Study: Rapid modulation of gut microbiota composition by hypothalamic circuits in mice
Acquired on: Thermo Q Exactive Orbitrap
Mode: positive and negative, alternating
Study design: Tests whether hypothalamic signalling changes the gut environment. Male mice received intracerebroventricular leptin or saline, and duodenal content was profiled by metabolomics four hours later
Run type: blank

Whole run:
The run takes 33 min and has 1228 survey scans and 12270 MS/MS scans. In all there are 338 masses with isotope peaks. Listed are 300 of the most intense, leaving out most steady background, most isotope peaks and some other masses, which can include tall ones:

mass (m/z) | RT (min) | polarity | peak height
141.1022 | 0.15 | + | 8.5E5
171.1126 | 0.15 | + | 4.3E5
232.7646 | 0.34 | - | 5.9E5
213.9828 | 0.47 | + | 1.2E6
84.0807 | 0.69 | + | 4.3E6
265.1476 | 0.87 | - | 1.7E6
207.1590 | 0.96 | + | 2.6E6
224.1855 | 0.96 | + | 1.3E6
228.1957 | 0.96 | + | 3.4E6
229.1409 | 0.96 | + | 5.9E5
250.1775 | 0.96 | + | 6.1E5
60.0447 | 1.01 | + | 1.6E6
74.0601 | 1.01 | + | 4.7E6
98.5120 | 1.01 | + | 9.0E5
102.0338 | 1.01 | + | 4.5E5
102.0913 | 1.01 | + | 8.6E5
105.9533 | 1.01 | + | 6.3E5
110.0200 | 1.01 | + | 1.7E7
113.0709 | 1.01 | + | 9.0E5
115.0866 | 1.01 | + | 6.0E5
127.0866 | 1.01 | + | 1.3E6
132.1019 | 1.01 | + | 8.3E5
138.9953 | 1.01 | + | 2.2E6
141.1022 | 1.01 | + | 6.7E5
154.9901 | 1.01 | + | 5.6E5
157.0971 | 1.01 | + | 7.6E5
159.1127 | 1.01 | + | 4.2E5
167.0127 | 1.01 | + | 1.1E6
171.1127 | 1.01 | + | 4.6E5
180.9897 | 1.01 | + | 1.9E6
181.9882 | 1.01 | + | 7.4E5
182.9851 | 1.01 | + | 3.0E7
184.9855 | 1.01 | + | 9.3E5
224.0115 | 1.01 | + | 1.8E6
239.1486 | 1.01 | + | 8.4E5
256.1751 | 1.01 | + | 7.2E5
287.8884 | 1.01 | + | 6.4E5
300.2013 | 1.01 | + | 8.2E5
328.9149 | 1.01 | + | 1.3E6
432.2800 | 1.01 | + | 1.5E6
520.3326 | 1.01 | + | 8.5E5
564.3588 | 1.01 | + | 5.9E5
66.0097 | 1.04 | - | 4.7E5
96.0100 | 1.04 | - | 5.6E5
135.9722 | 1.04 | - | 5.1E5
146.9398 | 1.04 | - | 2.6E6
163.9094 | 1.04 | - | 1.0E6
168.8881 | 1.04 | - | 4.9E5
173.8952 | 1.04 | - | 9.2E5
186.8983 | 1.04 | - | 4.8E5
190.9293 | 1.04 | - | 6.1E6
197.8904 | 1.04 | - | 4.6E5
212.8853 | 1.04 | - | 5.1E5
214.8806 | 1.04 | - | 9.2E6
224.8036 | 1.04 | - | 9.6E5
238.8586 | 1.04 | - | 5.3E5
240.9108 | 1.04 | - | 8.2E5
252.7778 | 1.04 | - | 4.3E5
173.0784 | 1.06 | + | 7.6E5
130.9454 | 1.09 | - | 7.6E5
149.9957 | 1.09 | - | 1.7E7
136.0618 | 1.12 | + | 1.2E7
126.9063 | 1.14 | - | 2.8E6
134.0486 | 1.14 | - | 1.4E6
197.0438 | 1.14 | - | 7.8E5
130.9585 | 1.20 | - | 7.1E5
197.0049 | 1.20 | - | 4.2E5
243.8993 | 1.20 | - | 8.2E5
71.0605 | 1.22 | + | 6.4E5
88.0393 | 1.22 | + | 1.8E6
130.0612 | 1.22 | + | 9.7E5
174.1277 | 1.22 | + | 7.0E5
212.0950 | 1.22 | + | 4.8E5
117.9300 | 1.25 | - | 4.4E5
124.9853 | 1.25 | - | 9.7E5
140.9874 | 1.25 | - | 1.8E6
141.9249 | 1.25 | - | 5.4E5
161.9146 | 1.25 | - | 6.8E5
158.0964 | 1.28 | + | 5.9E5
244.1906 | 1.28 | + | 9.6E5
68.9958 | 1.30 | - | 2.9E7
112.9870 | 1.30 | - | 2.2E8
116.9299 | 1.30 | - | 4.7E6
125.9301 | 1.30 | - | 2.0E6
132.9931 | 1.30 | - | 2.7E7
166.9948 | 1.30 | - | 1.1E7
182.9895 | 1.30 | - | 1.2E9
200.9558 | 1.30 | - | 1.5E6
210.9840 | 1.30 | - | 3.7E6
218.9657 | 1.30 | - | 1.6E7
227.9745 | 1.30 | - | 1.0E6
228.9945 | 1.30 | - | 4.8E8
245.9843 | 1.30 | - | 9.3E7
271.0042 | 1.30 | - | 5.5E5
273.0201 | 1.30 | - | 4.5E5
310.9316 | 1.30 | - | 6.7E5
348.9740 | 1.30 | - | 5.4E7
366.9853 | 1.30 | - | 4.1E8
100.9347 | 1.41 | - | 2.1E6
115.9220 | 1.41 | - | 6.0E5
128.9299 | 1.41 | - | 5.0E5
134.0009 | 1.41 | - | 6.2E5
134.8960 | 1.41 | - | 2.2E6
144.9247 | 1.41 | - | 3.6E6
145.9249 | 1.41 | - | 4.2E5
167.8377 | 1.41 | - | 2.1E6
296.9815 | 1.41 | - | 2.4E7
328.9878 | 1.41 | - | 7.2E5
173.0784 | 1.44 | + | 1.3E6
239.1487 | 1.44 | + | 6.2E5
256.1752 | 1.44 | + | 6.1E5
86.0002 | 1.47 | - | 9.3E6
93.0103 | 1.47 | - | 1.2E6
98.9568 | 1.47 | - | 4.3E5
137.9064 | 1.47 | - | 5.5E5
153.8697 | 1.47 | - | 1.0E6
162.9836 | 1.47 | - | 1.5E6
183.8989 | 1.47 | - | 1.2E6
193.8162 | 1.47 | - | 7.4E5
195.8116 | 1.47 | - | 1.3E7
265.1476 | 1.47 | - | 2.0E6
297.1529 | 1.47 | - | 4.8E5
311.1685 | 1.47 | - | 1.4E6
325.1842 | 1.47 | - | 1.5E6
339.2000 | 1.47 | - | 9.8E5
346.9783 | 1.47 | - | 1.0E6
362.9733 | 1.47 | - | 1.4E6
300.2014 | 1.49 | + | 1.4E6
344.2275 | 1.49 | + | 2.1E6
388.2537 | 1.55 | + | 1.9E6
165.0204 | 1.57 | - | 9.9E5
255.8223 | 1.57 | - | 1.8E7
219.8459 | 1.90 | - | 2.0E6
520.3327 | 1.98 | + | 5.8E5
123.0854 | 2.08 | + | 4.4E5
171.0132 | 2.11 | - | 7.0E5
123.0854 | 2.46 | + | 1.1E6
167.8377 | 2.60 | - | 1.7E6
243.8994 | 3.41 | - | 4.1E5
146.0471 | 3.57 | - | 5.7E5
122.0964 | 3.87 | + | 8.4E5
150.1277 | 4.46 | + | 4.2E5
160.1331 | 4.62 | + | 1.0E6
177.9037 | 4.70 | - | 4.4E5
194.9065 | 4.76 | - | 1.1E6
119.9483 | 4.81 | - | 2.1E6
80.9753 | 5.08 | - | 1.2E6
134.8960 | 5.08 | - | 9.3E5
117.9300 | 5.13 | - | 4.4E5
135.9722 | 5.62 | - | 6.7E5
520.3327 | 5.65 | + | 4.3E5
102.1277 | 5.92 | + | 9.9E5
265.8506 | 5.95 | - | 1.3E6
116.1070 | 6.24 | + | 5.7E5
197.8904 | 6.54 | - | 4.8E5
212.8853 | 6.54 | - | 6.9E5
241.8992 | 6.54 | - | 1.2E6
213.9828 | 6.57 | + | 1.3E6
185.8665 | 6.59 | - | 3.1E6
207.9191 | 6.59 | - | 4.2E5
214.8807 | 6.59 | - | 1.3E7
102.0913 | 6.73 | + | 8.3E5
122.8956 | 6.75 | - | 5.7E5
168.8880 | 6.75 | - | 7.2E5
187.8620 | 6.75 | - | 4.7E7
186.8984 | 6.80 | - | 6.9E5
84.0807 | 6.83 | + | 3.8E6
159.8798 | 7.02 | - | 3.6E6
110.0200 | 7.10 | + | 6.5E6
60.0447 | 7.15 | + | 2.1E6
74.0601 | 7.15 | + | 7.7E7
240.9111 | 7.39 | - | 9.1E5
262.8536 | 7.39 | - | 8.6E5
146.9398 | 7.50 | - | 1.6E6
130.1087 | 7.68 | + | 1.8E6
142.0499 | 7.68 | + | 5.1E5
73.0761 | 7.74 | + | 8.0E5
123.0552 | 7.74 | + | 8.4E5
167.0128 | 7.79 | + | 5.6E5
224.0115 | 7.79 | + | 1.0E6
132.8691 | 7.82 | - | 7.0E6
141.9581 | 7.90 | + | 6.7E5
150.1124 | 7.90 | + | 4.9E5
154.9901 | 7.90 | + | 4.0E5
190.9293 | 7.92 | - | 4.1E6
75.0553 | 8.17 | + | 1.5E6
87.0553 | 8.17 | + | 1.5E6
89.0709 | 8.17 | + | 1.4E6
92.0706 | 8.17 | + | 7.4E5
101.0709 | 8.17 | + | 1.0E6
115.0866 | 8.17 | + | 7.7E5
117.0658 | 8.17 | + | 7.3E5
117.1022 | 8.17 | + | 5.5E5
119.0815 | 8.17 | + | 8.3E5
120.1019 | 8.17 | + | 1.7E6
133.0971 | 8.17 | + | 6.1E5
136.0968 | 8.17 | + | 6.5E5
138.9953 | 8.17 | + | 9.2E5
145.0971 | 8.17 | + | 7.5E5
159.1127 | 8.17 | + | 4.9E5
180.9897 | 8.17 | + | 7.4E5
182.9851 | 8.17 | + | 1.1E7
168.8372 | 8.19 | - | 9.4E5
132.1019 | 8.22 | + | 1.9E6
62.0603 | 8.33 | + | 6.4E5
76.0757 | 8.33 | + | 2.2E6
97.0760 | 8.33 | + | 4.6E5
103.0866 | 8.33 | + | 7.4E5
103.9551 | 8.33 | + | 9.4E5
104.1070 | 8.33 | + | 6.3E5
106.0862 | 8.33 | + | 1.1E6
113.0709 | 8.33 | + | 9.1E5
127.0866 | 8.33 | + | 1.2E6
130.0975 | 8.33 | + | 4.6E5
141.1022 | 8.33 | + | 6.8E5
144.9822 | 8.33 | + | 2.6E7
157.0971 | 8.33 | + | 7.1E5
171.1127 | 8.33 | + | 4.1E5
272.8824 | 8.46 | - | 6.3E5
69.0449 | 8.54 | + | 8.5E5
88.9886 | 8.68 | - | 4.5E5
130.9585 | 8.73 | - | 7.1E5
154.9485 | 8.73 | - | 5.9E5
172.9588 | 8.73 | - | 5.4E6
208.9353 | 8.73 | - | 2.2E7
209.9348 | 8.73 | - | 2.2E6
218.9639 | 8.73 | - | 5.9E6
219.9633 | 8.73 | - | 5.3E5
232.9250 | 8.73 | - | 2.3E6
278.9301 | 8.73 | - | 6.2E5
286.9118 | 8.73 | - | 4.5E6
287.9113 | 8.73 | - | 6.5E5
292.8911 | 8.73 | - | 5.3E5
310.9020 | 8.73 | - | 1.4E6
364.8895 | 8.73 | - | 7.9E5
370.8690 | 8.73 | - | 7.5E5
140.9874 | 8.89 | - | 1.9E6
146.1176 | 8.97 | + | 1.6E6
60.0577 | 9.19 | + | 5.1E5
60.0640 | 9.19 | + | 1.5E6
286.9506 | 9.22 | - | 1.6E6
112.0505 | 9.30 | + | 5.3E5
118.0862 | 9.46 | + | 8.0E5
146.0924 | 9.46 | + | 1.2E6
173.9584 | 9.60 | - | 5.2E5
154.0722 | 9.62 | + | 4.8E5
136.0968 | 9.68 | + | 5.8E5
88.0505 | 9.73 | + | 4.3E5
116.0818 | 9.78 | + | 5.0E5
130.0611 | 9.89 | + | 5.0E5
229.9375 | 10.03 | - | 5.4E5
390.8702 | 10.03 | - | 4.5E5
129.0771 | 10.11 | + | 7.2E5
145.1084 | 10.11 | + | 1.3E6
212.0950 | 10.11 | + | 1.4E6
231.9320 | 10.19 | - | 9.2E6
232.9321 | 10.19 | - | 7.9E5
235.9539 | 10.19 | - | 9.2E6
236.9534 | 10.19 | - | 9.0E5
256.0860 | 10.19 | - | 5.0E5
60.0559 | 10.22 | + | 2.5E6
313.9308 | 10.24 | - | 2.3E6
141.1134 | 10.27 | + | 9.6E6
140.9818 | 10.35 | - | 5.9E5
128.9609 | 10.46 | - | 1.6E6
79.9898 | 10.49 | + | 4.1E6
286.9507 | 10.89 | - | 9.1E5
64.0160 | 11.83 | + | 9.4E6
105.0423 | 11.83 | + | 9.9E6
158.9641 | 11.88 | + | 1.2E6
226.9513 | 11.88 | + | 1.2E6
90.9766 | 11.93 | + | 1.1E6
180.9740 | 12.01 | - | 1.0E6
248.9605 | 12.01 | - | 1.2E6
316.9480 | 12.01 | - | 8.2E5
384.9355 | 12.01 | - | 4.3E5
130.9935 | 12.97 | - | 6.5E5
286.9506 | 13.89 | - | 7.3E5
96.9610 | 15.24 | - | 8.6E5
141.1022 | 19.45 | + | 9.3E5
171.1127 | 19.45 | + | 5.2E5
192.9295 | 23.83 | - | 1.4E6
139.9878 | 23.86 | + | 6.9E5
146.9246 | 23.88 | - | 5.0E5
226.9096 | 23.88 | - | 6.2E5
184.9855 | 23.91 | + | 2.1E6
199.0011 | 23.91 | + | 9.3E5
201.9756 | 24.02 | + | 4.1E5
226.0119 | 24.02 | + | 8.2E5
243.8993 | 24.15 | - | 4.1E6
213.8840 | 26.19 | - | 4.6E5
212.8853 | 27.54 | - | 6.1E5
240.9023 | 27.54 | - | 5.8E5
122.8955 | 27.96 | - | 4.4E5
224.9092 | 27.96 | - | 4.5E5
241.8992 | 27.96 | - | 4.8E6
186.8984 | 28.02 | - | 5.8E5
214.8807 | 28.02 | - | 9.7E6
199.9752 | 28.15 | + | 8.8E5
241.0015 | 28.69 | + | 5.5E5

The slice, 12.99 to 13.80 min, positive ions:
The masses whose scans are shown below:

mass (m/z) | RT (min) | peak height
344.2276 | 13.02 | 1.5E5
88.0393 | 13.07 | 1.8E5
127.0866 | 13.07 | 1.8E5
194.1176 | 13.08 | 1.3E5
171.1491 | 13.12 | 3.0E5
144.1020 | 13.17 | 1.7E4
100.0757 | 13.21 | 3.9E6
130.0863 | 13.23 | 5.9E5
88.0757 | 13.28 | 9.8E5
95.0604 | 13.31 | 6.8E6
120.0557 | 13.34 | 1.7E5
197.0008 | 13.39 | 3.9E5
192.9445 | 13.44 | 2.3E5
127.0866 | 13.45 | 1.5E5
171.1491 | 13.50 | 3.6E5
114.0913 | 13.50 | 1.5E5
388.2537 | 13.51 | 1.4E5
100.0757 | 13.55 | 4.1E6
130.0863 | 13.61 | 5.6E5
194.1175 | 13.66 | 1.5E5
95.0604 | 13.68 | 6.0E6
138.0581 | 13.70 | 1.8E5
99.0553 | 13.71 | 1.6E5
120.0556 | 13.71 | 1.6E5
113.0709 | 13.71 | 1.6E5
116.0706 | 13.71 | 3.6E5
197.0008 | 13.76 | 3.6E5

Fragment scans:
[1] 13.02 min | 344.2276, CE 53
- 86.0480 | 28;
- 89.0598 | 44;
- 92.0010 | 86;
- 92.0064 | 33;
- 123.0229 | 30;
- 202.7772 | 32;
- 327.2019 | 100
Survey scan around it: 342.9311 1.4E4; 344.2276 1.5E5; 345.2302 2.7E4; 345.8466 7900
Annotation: Neutral losses: NH3 to 327.2019. Ion formula probably C14H34NO8+. This spectrum alone may not be enough to confirm it. Much of the strong signal is not assigned to this ion.

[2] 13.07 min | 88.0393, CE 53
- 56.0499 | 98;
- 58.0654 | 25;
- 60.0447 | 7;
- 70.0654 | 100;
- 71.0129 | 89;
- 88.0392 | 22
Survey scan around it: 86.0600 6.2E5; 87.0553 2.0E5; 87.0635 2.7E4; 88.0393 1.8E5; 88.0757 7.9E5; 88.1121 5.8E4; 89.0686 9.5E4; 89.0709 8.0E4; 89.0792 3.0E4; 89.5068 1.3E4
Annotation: Neutral losses: NH3 to 71.0129. Ion formula C3H6NO2+; adduct and structure open. The spectrum may be mixed.

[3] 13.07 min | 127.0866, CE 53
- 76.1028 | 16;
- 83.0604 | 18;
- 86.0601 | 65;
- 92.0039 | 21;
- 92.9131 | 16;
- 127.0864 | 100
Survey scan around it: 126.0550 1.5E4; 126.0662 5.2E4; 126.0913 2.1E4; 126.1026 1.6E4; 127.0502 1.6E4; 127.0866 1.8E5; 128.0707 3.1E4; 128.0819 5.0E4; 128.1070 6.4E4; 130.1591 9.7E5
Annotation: Peaks explained: 86.0601 C4H8NO+, 83.0604 C4H7N2+. Ion formula C6H11N2O+; adduct and structure open.

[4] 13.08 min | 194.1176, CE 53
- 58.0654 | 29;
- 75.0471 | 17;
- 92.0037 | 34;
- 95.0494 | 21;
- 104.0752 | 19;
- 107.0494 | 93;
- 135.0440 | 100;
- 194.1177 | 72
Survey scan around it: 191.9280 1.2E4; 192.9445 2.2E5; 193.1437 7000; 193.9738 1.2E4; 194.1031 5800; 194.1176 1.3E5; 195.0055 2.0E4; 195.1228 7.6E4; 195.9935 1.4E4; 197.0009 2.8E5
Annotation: Neutral losses: C3H9N to 135.0440. No confident formula. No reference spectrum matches.

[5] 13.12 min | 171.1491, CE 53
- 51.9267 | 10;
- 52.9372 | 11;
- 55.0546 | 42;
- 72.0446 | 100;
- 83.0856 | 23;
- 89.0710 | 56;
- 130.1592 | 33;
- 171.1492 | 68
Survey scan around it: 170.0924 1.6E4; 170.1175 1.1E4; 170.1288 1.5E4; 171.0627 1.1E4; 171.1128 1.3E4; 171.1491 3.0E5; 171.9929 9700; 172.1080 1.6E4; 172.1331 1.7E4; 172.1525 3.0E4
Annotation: Assigned ions: 89.0710 C3H9N2O+, 83.0856 C6H11+, 72.0446 C3H6NO+, 55.0546 C4H7+. Ion C9H19N2O+, likely [M+H]+ of C9H18N2O; structure open.
Ranked candidates for C9H18N2O [M+H]+: 3-Cyclohexyl-1,1-dimethylurea, CN(C)C(=O)NC1CCCCC1 26% | other 74%

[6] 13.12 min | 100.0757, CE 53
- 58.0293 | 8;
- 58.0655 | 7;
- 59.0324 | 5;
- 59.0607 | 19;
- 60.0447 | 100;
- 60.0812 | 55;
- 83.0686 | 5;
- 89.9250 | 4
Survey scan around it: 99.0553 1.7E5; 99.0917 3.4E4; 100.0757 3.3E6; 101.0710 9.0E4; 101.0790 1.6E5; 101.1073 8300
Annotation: Fragment formulas: 60.0447 C2H6NO+, 58.0655 C3H8N+, 58.0293 C2H4NO+. Ion formula C5H10NO+; adduct and structure open.

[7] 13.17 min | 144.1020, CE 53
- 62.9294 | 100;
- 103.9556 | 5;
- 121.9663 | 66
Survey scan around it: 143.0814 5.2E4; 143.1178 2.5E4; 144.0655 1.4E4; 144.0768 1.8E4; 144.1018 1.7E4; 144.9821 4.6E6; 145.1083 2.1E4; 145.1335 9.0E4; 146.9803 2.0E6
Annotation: Ion formula probably C7H14NO2+. Much of the strong signal is not assigned to this ion. The spectrum may be mixed.

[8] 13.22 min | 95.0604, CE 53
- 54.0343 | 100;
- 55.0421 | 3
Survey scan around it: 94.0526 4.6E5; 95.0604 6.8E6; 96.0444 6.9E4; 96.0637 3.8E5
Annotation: Ion formula C5H7N2+; adduct and structure open.

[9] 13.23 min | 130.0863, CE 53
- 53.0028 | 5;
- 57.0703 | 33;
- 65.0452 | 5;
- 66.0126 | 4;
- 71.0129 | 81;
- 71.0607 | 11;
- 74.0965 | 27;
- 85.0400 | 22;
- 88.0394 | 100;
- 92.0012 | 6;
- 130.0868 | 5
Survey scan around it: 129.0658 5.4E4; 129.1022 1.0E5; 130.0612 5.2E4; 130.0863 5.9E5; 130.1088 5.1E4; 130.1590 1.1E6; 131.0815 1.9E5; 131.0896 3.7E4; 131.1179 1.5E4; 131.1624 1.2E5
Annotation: Fragment formulas: 88.0394 C3H6NO2+, 74.0965 C4H12N+, 71.0129 C3H3O2+, 57.0703 C4H9+. Ion C6H12NO2+, likely [M+H]+ of C6H11NO2; structure open.
Ranked candidates for C6H11NO2 [M+H]+: CC(C)NC(=O)C=CO (in silico) 9% | 3-propoxyprop-2-enamide, CCCOC=CC(N)=O 3% | 3-hydroxy-N-propylprop-2-enamide, CCCNC(=O)C=CO 3% | other 85%

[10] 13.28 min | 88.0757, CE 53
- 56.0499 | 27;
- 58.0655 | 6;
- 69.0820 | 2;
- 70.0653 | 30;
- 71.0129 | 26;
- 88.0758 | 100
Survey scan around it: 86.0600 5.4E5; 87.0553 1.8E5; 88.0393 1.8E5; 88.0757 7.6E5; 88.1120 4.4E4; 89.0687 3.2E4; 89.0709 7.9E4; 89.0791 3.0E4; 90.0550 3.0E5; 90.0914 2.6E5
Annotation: Assigned product ions: 70.0653 C4H8N+, 58.0655 C3H8N+, 56.0499 C3H6N+. Ion C4H10NO+, likely [M+H]+ of C4H9NO; structure open.
Ranked candidates for C4H9NO [M+H]+: 2-(1-Aziridinyl)ethanol, OCCN1CC1 23% | Morpholine, C1COCCN1 6% | butanal oxime, CCCC=NO 5% | N-butan-2-ylidenehydroxylamine, CCC(C)=NO 4% | 2-methylpropanal oxime, CC(C)C=NO 4% | other 58%

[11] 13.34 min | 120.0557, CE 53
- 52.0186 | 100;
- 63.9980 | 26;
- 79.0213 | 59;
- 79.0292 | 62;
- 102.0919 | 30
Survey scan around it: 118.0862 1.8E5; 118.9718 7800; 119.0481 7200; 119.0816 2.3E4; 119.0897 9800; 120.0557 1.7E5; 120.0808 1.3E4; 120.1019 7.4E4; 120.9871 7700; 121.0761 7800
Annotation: Assigned ions: 79.0292 C4H3N2+, 52.0186 C3H2N+. Ion formula C6H6N3+; adduct and structure open.

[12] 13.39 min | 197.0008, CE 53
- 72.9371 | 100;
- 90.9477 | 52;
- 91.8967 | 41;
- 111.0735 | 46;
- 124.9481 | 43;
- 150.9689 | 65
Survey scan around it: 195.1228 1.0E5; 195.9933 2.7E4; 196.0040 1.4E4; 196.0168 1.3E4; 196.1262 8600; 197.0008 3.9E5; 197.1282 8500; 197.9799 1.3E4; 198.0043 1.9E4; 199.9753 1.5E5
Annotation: Likely inorganic or metal-containing ion.

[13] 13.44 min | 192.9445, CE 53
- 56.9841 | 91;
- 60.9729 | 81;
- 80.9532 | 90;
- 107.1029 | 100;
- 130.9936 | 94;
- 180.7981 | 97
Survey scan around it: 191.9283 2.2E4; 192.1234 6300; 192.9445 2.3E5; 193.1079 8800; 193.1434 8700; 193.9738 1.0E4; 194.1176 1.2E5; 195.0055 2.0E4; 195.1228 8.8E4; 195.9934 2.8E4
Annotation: Likely inorganic or metal-containing ion.

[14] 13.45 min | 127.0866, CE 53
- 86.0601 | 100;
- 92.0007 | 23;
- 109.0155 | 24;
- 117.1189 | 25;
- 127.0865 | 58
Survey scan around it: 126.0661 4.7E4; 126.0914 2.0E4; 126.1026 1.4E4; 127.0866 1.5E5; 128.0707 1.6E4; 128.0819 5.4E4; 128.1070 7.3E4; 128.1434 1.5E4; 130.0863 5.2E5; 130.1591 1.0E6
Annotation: Ion formula C6H11N2O+; adduct and structure open.

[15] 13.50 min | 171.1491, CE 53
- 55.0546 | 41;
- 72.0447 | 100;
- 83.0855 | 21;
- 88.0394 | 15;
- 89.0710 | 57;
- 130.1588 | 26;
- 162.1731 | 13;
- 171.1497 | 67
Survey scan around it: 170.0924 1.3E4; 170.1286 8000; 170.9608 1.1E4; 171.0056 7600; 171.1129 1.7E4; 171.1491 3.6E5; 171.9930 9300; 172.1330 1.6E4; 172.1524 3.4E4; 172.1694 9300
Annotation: Assigned product ions: 89.0710 C3H9N2O+, 72.0447 C3H6NO+, 55.0546 C4H7+. Ion C9H19N2O+, likely [M+H]+ of C9H18N2O; structure open.
Ranked candidates for C9H18N2O [M+H]+: 3-Cyclohexyl-1,1-dimethylurea, CN(C)C(=O)NC1CCCCC1 26% | other 74%

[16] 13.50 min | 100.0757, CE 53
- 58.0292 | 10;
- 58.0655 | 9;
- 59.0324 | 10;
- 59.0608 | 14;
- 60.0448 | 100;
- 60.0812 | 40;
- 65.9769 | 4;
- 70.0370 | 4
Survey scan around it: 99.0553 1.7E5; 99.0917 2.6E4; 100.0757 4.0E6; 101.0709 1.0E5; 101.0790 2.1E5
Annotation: Ion formula C5H10NO+; adduct and structure open.

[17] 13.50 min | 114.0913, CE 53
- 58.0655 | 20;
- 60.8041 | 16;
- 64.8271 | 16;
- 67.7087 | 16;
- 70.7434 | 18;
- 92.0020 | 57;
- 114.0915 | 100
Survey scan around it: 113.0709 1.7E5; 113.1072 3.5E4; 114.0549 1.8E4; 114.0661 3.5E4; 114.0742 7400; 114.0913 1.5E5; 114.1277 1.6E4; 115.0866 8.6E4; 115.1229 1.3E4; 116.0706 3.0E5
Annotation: Ion formula C6H12NO+; adduct and structure open. Another ion of the same compound would help confirm this. Much of the strong signal is not assigned to this ion.

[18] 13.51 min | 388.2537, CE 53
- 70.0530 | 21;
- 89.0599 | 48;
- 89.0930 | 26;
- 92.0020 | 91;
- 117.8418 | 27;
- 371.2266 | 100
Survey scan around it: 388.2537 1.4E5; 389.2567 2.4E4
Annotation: Neutral losses: NH3 to 371.2266. Ion formula probably C16H38NO9+. This spectrum alone may not be enough to confirm it. Much of the strong signal is not assigned to this ion.

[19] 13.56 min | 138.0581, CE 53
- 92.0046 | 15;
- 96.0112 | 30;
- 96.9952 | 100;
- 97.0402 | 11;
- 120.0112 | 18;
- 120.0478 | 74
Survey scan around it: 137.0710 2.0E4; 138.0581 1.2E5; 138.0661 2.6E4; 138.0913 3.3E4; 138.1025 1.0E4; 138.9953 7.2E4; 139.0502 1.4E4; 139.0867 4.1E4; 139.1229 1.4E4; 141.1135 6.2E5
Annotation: Neutral losses: H2O to 120.0478, C3H6 to 96.0112. No confident formula. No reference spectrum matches.

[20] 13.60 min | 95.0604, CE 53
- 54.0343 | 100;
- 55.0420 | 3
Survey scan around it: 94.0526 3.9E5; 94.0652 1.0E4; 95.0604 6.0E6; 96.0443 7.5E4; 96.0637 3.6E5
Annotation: Ion formula C5H7N2+; adduct and structure open.

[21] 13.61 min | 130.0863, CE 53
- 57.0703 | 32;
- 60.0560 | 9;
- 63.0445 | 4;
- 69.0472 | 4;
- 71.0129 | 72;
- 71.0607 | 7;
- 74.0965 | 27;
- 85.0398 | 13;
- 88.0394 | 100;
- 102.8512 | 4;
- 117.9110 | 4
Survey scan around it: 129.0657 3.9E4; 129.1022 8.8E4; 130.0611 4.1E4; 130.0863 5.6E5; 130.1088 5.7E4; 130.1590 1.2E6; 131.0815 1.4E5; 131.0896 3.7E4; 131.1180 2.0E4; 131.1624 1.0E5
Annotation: Fragments: 88.0394 C3H6NO2+, 71.0129 C3H3O2+, 57.0703 C4H9+. Ion C6H12NO2+, likely [M+H]+ of C6H11NO2; structure open.
Ranked candidates for C6H11NO2 [M+H]+: CC(C)NC(=O)C=CO (in silico) 9% | 3-propoxyprop-2-enamide, CCCOC=CC(N)=O 3% | 3-hydroxy-N-propylprop-2-enamide, CCCNC(=O)C=CO 3% | other 85%

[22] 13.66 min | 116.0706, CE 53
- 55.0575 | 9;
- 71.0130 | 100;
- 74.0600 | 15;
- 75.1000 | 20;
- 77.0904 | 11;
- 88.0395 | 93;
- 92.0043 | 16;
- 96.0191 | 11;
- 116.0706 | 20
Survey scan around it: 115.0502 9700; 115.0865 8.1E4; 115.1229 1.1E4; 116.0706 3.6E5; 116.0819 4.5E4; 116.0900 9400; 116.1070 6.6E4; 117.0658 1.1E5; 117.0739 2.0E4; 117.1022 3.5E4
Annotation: Neutral losses: C2H4 to 88.0395, C2H2O to 74.0600, C2H7N to 71.0130. Assigned ions: 88.0395 C3H6NO2+, 74.0600 C3H8NO+, 71.0130 C3H3O2+. Ion C5H10NO2+, likely [M+H]+ of C5H9NO2; structure open.
Ranked candidates for C5H9NO2 [M+H]+: 3-ethoxyprop-2-enamide, CCOC=CC(N)=O 11% | other 89%

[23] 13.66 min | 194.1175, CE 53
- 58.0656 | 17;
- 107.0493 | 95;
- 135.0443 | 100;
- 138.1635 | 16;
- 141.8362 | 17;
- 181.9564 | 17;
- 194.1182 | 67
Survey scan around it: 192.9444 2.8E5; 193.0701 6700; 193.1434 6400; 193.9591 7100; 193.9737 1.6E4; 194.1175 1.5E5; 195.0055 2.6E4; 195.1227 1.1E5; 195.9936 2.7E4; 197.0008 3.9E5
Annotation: Neutral losses: C3H9N to 135.0443. No confident formula. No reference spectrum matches.

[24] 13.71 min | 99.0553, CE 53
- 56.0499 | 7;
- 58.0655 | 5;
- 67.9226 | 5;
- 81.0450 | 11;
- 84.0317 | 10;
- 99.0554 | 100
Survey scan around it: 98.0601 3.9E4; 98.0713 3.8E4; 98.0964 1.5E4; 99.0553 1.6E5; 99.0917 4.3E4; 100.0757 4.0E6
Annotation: Assigned product ions: 81.0450 C4H5N2+, 56.0499 C3H6N+. Ion C4H7N2O+, likely [M+H]+ of C4H6N2O; structure open.

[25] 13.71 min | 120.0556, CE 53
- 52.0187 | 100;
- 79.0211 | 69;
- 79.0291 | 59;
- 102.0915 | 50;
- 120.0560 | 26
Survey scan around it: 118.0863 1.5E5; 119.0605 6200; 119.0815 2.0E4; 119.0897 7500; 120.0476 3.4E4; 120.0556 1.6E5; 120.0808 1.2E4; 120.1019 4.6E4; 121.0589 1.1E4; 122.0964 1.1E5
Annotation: Fragment formulas: 79.0291 C4H3N2+, 52.0187 C3H2N+. Ion formula C6H6N3+; adduct and structure open.

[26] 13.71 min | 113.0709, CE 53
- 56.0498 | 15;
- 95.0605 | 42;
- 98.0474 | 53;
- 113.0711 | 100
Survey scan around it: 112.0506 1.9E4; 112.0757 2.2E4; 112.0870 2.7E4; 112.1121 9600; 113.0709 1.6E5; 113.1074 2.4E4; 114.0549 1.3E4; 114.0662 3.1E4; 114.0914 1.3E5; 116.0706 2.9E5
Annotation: Fragment formulas: 95.0605 C5H7N2+, 56.0498 C3H6N+. Ion C5H9N2O+, likely [M+H]+ of C5H8N2O; structure open.

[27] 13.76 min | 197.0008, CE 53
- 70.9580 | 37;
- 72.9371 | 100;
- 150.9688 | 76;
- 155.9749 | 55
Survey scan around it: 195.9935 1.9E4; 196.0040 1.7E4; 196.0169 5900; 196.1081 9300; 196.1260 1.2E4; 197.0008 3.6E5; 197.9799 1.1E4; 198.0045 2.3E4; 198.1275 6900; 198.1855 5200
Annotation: Likely inorganic or metal-containing ion.

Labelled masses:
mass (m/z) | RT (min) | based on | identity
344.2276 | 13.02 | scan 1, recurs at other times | tentatively C14H34NO8+ (the spectrum may be mixed) (perhaps background, or a peak's tail)
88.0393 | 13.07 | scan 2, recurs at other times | probably C3H6NO2+ (the spectrum may be mixed) (perhaps background, or a peak's tail)
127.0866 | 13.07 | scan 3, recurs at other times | C6H11N2O+ (perhaps background, or a peak's tail)
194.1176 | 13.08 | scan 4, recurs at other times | unlabelled (perhaps background, or a peak's tail)
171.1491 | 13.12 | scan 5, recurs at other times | probably C9H18N2O [M+H]+ (perhaps background, or a peak's tail)
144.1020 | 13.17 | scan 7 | tentatively C7H14NO2+ (the spectrum may be mixed)
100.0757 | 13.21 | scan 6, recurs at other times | C5H10NO+ (perhaps background, or a peak's tail)
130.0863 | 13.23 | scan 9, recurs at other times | probably C6H11NO2 [M+H]+ (perhaps background, or a peak's tail)
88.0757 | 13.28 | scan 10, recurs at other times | probably C4H9NO [M+H]+ (perhaps background, or a peak's tail)
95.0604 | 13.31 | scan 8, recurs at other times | C5H7N2+ (perhaps background, or a peak's tail)
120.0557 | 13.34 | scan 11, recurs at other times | C6H6N3+ (perhaps background, or a peak's tail)
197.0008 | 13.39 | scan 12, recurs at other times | probably an inorganic or metal-containing ion (perhaps background, or a peak's tail)
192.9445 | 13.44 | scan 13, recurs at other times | probably an inorganic or metal-containing ion (perhaps background, or a peak's tail)
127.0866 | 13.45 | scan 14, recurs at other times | C6H11N2O+ (perhaps background, or a peak's tail)
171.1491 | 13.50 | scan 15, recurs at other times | probably C9H18N2O [M+H]+ (perhaps background, or a peak's tail)
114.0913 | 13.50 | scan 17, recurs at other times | probably C6H12NO+ (the spectrum may be mixed) (perhaps background, or a peak's tail)
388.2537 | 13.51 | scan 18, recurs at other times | tentatively C16H38NO9+ (the spectrum may be mixed) (perhaps background, or a peak's tail)
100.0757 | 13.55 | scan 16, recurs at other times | C5H10NO+ (perhaps background, or a peak's tail)
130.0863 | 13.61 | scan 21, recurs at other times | probably C6H11NO2 [M+H]+ (perhaps background, or a peak's tail)
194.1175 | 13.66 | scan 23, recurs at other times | unlabelled (perhaps background, or a peak's tail)
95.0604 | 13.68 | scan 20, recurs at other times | C5H7N2+ (perhaps background, or a peak's tail)
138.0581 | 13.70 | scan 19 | unlabelled
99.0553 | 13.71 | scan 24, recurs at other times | probably C4H6N2O [M+H]+ (perhaps background, or a peak's tail)
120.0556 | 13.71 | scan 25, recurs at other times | C6H6N3+ (perhaps background, or a peak's tail)
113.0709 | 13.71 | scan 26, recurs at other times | probably C5H8N2O [M+H]+ (perhaps background, or a peak's tail)
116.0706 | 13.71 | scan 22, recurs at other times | probably C5H9NO2 [M+H]+ (perhaps background, or a peak's tail)
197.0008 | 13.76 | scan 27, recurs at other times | probably an inorganic or metal-containing ion (perhaps background, or a peak's tail)